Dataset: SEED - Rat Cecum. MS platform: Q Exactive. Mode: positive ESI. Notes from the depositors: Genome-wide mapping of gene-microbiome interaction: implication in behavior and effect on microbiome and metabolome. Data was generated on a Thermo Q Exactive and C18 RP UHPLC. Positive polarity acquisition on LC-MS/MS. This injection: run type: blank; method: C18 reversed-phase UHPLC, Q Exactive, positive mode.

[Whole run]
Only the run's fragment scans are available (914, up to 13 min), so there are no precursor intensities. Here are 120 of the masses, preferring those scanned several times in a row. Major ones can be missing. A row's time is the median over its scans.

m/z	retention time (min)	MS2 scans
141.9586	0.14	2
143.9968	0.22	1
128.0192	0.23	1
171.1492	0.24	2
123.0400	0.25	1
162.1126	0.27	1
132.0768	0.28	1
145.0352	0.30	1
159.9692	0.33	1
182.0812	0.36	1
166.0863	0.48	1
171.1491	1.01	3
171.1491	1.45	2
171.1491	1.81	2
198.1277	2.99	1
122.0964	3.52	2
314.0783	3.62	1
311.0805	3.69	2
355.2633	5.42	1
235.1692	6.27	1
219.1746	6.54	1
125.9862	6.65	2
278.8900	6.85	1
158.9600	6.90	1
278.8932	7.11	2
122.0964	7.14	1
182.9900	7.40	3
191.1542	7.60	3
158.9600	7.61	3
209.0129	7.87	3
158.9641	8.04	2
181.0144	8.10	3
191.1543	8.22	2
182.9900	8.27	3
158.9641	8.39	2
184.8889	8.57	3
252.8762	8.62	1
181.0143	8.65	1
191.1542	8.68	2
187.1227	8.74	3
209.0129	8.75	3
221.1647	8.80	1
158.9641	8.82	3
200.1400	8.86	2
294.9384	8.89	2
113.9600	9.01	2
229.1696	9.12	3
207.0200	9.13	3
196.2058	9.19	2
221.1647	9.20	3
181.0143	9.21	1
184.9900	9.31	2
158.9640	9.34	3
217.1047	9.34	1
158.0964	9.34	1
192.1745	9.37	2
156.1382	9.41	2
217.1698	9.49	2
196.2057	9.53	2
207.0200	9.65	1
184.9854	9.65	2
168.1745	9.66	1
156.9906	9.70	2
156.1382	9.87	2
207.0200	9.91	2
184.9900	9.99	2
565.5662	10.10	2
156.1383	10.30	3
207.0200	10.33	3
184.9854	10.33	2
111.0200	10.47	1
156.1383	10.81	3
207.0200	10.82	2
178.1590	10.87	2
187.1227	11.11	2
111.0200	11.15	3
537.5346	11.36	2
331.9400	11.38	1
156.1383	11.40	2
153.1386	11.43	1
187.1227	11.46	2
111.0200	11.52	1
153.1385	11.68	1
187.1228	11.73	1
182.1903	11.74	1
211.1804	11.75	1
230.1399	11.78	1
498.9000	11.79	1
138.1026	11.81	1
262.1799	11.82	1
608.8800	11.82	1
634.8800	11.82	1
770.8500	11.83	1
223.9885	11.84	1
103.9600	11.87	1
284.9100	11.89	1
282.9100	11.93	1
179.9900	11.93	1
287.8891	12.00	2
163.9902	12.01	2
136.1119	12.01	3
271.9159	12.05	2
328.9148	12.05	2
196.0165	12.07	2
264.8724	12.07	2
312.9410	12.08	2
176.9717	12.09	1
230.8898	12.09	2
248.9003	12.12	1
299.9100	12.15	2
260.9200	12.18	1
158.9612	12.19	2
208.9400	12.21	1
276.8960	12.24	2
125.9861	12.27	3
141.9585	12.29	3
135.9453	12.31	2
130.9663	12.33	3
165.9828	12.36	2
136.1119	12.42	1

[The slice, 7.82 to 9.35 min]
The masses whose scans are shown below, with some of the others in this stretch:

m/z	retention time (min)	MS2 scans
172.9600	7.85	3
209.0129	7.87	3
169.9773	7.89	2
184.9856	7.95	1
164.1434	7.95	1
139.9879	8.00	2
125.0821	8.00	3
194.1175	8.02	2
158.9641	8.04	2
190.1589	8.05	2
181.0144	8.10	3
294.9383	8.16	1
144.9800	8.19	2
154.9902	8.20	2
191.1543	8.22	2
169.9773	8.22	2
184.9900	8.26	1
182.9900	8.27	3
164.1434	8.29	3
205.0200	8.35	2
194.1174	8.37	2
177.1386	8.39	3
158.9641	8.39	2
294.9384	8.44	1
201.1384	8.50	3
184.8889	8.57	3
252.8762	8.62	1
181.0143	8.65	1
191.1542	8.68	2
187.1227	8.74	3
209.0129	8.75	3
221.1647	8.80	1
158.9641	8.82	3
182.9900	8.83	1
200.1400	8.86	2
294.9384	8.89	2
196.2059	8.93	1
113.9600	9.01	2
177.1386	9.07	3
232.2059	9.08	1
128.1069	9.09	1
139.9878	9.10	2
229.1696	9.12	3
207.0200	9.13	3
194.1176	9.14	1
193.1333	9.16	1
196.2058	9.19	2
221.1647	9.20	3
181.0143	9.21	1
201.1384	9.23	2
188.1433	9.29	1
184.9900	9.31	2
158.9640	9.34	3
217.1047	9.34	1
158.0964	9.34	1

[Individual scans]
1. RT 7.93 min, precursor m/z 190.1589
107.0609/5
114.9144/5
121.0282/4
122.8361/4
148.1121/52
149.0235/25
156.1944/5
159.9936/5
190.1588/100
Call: Ion formula probably C13H20N+. Confidence 0.79.
Peak assignments:
190.1588 = C13H20N+ precursor
148.1121 = C10H14N+

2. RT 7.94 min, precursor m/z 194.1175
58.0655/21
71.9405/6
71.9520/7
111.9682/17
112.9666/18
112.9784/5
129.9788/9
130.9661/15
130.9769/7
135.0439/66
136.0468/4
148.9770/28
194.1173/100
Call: Ion C11H16NO2+, likely [M]+ of C11H16NO2; structure open.

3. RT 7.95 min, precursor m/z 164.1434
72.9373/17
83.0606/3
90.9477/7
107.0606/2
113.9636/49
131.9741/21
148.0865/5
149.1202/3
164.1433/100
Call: Likely inorganic or metal-containing ion. Confidence 0.80.

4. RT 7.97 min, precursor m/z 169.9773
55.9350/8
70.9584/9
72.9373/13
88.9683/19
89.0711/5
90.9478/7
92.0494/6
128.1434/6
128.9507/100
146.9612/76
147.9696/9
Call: Likely inorganic or metal-containing ion. Confidence 0.80.

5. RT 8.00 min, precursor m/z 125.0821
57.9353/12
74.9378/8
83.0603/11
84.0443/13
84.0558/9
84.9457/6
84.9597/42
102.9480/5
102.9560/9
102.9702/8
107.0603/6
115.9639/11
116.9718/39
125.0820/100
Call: Formula: undetermined. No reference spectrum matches.

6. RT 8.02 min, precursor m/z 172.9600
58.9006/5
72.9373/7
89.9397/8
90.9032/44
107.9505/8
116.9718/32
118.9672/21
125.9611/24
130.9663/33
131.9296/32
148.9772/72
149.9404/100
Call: Likely inorganic or metal-containing ion. Confidence 0.80.

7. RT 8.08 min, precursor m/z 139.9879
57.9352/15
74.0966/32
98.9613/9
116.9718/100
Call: Likely inorganic or metal-containing ion. This scan alone may not settle the call. Confidence 0.78.

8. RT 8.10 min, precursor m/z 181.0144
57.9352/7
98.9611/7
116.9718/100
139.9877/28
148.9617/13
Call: Likely inorganic or metal-containing ion. Confidence 0.80.

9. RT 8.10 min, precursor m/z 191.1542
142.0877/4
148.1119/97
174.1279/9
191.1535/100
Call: Ion C12H19N2+, likely [M+H]+ of C12H18N2; structure open. Confidence 0.87.
Peak assignments:
191.1535 = C12H19N2+ precursor
174.1279 = C12H16N+
148.1119 = C10H14N+

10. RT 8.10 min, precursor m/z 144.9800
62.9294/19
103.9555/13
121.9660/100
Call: Likely inorganic or metal-containing ion. This scan alone may not settle the call. Confidence 0.78.

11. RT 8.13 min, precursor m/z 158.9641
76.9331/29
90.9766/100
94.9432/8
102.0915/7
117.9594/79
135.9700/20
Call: Likely salt cluster ion. Confidence 0.80.

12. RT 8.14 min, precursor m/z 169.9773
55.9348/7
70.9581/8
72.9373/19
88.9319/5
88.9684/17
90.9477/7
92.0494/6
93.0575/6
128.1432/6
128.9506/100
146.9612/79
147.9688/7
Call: Likely inorganic or metal-containing ion. Confidence 0.80.

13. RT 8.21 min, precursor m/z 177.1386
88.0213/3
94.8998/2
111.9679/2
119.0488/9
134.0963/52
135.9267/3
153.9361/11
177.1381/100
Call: Ion formula probably C11H17N2+. Confidence 0.62.
Ranked candidates for C11H16N2 [M+H]+:
1-(3-Methylphenyl)piperazine, Cc1cccc(N2CCNCC2)c1 11%
not listed 89%
Peak assignments:
177.1381 = C11H17N2+ precursor
134.0963 = C9H12N+

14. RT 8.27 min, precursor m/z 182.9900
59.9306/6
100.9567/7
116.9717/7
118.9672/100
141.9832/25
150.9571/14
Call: Likely inorganic or metal-containing ion. Confidence 0.80.

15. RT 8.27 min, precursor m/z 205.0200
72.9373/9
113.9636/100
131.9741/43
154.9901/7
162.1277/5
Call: Likely inorganic or metal-containing ion. Confidence 0.80.

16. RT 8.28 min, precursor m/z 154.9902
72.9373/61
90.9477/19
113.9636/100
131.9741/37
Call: Likely inorganic or metal-containing ion. Confidence 0.80.

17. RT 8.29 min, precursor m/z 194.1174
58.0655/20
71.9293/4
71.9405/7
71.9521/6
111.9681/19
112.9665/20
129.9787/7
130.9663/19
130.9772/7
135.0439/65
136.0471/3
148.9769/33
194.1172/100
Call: Ion C11H16NO2+, likely [M]+ of C11H16NO2; structure open.

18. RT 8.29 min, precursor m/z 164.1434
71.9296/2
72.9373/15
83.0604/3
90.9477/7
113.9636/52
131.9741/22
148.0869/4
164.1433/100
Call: Likely inorganic or metal-containing ion. Confidence 0.80.

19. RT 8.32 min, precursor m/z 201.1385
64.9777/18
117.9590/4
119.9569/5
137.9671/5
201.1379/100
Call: The ion is C13H17N2+. This scan alone may not settle the call.

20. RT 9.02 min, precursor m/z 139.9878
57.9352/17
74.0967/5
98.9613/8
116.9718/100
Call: Likely inorganic or metal-containing ion. This scan alone may not settle the call. Confidence 0.78.

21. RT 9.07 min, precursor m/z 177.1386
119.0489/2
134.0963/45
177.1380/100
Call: Ion C11H17N2+, likely [M+H]+ of C11H16N2; structure open. Confidence 0.90.
Ranked candidates for C11H16N2 [M+H]+:
1-(3-Methylphenyl)piperazine, Cc1cccc(N2CCNCC2)c1 20%
1-(4-methylphenyl)piperazine, Cc1ccc(N2CCNCC2)cc1 5%
Ortho-Methylphenylpiperazine, Cc1ccccc1N1CCNCC1 3%
1-methyl-3-phenylpiperazine, CN1CCNC(c2ccccc2)C1 3%
not listed 69%
Peak assignments:
177.1380 = C11H17N2+ precursor
134.0963 = C9H12N+

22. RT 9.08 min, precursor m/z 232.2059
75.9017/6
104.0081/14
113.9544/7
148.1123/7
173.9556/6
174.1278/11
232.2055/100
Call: The ion is C16H26N+. This scan alone may not settle the call.

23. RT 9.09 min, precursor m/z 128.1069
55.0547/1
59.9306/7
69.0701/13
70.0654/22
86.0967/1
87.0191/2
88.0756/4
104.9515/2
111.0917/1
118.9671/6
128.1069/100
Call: The ion is C7H14NO+. Confidence 0.99.
Ranked candidates for C7H13NO [M+H]+:
1-acetylpiperidine, CC(=O)N1CCCCC1 13%
not listed 87%
Peak assignments:
128.1069 = C7H14NO+ precursor
88.0756 = C4H10NO+
86.0967 = C5H12N+
70.0654 = C4H8N+
69.0701 = C5H9+
55.0547 = C4H7+

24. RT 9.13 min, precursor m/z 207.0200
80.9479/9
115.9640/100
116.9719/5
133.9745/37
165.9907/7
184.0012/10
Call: Likely inorganic or metal-containing ion. This scan alone may not settle the call. Confidence 0.78.

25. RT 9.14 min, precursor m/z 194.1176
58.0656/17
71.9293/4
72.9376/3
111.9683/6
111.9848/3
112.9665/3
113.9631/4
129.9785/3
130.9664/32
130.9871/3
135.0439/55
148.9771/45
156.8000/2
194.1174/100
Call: Ion C11H16NO2+, likely [M]+ of C11H16NO2; structure open.

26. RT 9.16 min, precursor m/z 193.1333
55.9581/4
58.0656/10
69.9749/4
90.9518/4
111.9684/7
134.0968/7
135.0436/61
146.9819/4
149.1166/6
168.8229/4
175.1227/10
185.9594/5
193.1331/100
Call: Ion formula probably C11H17N2O+.

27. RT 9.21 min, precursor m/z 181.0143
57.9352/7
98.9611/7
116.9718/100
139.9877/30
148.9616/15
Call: Likely inorganic or metal-containing ion. Confidence 0.80.

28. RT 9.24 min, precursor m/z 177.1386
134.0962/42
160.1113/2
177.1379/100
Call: Ion C11H17N2+, likely [M+H]+ of C11H16N2; structure open. Confidence 0.89.
Ranked candidates for C11H16N2 [M+H]+:
1-(3-Methylphenyl)piperazine, Cc1cccc(N2CCNCC2)c1 20%
1-(4-methylphenyl)piperazine, Cc1ccc(N2CCNCC2)cc1 5%
Ortho-Methylphenylpiperazine, Cc1ccccc1N1CCNCC1 3%
1-methyl-3-phenylpiperazine, CN1CCNC(c2ccccc2)C1 3%
not listed 69%
Peak assignments:
177.1379 = C11H17N2+ precursor
160.1113 = C11H14N+
134.0962 = C9H12N+

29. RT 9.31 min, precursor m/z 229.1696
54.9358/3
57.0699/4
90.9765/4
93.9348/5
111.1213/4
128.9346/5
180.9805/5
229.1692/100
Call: Ion formula probably C15H21N2+. This scan alone may not settle the call.

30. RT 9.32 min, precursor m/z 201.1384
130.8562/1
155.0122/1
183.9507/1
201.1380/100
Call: The ion is C13H17N2+. This scan alone may not settle the call.

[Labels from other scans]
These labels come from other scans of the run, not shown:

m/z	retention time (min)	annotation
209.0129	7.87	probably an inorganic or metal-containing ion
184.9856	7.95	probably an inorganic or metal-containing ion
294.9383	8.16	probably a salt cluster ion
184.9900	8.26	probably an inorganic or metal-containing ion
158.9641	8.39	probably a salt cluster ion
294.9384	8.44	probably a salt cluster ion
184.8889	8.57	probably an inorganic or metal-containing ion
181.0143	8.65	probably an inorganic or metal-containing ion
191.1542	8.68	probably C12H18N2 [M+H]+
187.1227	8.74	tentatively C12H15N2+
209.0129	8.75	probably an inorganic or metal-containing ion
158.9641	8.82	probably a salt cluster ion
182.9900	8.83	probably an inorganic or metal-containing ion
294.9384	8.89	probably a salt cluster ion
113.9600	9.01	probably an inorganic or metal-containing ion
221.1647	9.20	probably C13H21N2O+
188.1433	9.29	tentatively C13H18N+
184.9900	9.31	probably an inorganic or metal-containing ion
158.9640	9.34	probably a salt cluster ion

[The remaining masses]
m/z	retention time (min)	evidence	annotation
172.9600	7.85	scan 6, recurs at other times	probably an inorganic or metal-containing ion (perhaps background, or a peak's tail)
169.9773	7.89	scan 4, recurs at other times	probably an inorganic or metal-containing ion (perhaps background, or a peak's tail)
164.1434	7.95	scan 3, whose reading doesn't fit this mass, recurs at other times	unknown (perhaps background, or a peak's tail)
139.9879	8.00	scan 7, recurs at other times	probably an inorganic or metal-containing ion (perhaps background, or a peak's tail)
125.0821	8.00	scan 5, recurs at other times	unknown (perhaps background, or a peak's tail)
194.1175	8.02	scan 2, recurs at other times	probably C11H16NO2 [M]+ (perhaps background, or a peak's tail)
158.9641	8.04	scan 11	probably a salt cluster ion
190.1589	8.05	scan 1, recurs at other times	tentatively C13H20N+ (perhaps background, or a peak's tail)
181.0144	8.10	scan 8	probably an inorganic or metal-containing ion
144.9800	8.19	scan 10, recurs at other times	probably an inorganic or metal-containing ion (perhaps background, or a peak's tail)
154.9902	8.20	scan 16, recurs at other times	probably an inorganic or metal-containing ion (perhaps background, or a peak's tail)
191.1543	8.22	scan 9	probably C12H18N2 [M+H]+
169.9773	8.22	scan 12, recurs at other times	probably an inorganic or metal-containing ion (perhaps background, or a peak's tail)
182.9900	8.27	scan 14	probably an inorganic or metal-containing ion
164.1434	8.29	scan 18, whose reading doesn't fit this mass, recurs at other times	unknown (perhaps background, or a peak's tail)
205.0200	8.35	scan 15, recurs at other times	probably an inorganic or metal-containing ion (perhaps background, or a peak's tail)
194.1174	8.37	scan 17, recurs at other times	probably C11H16NO2 [M]+ (perhaps background, or a peak's tail)
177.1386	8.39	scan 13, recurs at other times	tentatively C11H17N2+ (perhaps background, or a peak's tail)
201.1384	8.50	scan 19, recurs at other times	probably C13H17N2+ (perhaps background, or a peak's tail)
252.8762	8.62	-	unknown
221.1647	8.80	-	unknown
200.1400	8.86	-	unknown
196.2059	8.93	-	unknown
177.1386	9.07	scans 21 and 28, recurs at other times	probably C11H16N2 [M+H]+ (perhaps background, or a peak's tail)
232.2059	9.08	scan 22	probably C16H26N+
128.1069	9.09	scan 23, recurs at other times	C7H14NO+ (perhaps background, or a peak's tail)
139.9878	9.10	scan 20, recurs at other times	probably an inorganic or metal-containing ion (perhaps background, or a peak's tail)
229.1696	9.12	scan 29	tentatively C15H21N2+
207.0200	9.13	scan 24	probably an inorganic or metal-containing ion
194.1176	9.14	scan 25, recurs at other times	probably C11H16NO2 [M]+ (perhaps background, or a peak's tail)
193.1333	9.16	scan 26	tentatively C11H17N2O+
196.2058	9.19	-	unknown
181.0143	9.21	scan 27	probably an inorganic or metal-containing ion
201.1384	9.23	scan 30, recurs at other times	probably C13H17N2+ (perhaps background, or a peak's tail)
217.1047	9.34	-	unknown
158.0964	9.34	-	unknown